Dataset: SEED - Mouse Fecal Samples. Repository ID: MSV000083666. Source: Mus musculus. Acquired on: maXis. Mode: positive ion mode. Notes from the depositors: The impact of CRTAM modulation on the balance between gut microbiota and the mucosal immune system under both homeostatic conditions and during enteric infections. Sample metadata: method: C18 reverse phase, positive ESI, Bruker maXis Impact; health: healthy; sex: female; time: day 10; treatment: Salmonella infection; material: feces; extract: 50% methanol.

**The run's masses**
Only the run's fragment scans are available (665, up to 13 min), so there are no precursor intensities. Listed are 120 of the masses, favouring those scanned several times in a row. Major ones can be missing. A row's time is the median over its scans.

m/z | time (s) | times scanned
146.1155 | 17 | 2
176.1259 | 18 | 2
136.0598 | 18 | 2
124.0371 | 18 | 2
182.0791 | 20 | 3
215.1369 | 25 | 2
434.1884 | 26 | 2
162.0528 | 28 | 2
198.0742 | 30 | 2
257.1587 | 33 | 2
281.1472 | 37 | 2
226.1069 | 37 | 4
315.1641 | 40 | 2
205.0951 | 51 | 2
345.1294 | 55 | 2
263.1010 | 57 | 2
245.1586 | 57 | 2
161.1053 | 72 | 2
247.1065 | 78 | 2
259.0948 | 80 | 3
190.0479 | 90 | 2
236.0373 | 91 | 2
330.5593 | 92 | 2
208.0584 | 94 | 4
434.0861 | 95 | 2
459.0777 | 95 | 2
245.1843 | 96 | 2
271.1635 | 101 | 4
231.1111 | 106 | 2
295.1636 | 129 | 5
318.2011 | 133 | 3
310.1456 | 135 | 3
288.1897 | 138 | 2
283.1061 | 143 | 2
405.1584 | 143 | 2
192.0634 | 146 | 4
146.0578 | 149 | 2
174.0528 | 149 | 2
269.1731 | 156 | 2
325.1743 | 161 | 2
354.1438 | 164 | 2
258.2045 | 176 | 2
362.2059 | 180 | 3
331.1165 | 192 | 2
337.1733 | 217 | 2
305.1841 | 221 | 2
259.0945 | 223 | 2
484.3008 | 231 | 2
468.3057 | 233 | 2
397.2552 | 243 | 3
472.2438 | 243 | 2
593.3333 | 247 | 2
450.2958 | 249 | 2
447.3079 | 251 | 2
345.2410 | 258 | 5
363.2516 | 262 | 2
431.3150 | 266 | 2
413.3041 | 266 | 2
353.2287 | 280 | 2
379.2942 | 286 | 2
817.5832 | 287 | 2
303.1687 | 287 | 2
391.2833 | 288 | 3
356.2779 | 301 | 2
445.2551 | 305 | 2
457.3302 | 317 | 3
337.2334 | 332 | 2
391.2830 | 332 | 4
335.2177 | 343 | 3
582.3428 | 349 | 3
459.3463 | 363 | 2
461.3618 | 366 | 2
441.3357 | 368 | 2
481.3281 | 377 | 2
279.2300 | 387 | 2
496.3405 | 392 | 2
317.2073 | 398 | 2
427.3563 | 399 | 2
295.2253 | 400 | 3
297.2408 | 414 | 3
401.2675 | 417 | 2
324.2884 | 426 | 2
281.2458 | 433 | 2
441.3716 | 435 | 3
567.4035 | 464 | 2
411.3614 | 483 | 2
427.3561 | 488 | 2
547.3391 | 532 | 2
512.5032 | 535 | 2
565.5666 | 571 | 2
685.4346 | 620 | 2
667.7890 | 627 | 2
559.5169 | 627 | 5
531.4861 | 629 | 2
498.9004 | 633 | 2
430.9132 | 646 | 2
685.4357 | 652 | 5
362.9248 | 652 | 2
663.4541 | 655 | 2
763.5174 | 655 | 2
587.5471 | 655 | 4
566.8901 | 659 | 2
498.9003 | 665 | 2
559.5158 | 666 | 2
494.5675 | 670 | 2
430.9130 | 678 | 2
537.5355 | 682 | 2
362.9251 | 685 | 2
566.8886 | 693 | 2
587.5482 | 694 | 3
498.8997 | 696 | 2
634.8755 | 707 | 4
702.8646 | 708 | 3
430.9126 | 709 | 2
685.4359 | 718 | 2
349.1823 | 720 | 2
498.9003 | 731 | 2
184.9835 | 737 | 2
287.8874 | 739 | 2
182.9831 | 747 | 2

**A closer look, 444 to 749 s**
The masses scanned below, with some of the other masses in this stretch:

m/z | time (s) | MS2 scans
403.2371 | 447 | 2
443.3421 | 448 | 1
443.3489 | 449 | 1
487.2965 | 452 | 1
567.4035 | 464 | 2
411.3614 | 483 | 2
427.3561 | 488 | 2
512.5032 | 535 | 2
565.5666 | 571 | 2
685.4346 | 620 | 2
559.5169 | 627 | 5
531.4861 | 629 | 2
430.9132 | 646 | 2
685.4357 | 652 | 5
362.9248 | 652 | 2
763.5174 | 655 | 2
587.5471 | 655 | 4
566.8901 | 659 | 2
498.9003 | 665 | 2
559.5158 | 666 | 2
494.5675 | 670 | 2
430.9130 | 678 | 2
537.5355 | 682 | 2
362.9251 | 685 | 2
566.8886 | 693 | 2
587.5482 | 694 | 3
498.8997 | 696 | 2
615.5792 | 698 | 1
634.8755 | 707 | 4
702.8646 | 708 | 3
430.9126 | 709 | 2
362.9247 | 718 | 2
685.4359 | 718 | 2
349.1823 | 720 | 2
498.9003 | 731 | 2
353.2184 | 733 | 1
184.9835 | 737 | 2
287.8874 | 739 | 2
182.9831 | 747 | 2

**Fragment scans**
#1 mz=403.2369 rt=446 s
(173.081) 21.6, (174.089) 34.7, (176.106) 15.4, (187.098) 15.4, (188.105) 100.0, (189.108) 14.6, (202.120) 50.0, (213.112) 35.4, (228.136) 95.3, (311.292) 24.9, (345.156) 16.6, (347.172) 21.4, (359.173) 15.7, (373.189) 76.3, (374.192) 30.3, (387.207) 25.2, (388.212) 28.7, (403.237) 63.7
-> Possibly a dimer of the ion at 202.120. Losses from the precursor: C4H8 to 347.172. Tentative formulas, best first: C26H31N2O2+, score 0.54. If right, neutral C26H30N2O2, [M+H]+. If C26H31N2O2+: fragment formulas: 373.189 C24H25N2O2+, 359.173 C23H23N2O2+, 347.172 C22H23N2O2+, 345.156 C22H21N2O2+, 228.136 C15H18NO+, 202.120 C13H16NO+, 188.105 C12H14NO+, 176.106 C11H14NO+, 174.089 C11H12NO+. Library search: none.

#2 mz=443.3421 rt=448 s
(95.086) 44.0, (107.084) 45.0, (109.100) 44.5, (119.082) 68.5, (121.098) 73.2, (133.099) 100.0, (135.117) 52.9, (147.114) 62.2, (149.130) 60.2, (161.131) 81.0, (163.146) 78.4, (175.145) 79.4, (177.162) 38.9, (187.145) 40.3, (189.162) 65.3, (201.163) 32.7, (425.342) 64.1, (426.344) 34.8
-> Fragments with one fitting formula: 163.146 C12H19+, 161.131 C12H17+, 147.114 C11H15+, 133.099 C10H13+, 109.100 C8H13+, 107.084 C8H11+. No confident formula. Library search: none.

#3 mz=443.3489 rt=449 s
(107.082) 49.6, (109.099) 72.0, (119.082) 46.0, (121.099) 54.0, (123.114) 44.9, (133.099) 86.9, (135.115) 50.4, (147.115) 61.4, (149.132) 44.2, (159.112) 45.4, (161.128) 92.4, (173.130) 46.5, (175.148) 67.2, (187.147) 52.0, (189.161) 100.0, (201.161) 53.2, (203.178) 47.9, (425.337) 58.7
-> C29H47O3+; most likely C29H46O3 as [M+H]+. No structure assigned. Likely class: Prenol lipids.
Peaks:
425.337 C29H45O2+ (loss of H2O)
203.178 C15H23+
201.161 C15H21+
189.161 C14H21+
187.147 C14H19+
173.130 C13H17+
149.132 C11H17+
147.115 C11H15+
135.115 C10H15+
133.099 C10H13+
123.114 C9H15+
121.099 C9H13+
109.099 C8H13+

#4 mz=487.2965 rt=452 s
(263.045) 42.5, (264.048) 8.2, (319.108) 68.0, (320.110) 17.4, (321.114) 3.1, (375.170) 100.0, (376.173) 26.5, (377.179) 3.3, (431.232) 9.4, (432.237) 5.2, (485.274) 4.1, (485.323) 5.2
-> Ion formula probably C29H44O4P+. A better scan would help confirm this.

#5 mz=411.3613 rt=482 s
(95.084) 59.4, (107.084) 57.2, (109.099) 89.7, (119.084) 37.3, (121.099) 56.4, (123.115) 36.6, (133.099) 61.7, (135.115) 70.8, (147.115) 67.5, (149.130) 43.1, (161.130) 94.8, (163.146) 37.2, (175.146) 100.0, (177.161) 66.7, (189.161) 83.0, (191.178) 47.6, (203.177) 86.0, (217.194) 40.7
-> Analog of Soyaspongenol C (CC1(C)C=CC2(C)CCC3(C)C(=CCC4C5(C)CCC(O)C(C)(CO)C5CCC43C)C2C1); mass difference -30.0106, -CH2O. Formula C29H46O, [M+H]+. The formula is firmer than the structure.
Peaks:
217.194 C16H25+
203.177 C15H23+
191.178 C14H23+
189.161 C14H21+
177.161 C13H21+
175.146 C13H19+
163.146 C12H19+
161.130 C12H17+
149.130 C11H17+
147.115 C11H15+
135.115 C10H15+
133.099 C10H13+
123.115 C9H15+
121.099 C9H13+
119.084 C9H11+
109.099 C8H13+
107.084 C8H11+
95.084 C7H11+

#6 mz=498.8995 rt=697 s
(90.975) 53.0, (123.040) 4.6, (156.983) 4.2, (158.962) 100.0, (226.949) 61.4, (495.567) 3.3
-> Reads as salt cluster ion.

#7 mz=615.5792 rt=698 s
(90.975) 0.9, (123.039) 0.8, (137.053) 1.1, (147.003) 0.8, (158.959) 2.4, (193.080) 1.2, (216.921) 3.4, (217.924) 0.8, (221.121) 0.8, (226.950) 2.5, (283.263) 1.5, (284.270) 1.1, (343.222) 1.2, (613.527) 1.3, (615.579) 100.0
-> Reads as inorganic or metal-containing ion.

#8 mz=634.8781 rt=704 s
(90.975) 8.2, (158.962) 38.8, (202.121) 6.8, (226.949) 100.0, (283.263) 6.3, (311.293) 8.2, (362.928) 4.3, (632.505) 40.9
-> Reads as salt cluster ion.

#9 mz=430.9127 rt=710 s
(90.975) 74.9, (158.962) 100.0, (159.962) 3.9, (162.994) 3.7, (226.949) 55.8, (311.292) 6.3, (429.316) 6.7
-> Reads as salt cluster ion.

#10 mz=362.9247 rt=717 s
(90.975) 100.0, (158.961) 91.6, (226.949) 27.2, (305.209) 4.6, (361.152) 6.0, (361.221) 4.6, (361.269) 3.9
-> Reads as salt cluster ion.

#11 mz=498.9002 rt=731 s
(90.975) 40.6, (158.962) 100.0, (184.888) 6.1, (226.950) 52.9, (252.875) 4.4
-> Reads as salt cluster ion.

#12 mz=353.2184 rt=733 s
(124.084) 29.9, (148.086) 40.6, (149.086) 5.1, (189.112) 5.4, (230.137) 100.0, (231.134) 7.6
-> Probably not a sample metabolite as such: magnesium adduct ion, MgC13H35N3O4S+. A better scan would help confirm this.

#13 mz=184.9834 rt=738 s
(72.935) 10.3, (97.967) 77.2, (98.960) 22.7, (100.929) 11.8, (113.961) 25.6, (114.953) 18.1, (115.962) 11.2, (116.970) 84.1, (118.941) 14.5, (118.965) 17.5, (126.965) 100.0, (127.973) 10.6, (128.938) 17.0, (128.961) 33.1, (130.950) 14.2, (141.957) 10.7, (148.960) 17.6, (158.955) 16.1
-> Reads as inorganic or metal-containing ion.

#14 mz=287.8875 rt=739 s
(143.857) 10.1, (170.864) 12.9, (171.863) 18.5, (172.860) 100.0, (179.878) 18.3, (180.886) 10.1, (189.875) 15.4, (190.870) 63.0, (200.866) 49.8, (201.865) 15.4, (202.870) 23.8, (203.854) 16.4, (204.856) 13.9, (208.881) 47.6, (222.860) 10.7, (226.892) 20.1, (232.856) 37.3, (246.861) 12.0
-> Reads as inorganic or metal-containing ion.

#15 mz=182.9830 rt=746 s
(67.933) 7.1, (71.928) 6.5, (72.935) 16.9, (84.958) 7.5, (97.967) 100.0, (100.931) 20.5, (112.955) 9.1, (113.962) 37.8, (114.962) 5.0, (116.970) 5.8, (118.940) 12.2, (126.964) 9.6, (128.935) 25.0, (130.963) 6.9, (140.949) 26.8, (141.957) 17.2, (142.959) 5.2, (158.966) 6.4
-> Reads as inorganic or metal-containing ion.

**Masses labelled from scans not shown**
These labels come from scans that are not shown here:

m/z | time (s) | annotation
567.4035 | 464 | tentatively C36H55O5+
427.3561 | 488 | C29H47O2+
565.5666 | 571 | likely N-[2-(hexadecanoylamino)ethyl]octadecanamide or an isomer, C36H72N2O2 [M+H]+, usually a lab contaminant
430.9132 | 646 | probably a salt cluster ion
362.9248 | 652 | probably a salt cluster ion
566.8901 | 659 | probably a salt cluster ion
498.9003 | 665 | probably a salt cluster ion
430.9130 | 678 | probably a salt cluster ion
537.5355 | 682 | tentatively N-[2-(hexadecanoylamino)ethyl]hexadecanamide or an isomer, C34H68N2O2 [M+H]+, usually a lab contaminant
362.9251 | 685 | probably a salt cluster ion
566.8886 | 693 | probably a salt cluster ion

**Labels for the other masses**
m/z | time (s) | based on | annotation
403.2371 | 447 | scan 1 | not assigned
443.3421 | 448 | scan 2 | not assigned
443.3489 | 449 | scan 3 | probably C29H46O3 [M+H]+
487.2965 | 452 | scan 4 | tentatively C29H44O4P+
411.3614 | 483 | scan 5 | probably C29H46O [M+H]+
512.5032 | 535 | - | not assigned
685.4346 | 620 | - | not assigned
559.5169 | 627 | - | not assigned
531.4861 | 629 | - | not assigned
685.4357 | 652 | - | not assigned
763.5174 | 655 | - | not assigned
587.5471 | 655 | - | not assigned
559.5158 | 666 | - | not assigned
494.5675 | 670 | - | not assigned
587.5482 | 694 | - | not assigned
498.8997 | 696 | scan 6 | probably a salt cluster ion
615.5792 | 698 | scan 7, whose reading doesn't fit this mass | not assigned
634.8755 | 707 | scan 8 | probably a salt cluster ion
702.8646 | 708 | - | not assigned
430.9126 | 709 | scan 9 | probably a salt cluster ion
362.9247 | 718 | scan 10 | probably a salt cluster ion
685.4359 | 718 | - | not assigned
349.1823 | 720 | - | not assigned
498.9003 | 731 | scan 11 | probably a salt cluster ion
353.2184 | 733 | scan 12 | probably a magnesium adduct ion
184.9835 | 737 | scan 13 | probably an inorganic or metal-containing ion
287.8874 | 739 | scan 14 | probably an inorganic or metal-containing ion
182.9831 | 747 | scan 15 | probably an inorganic or metal-containing ion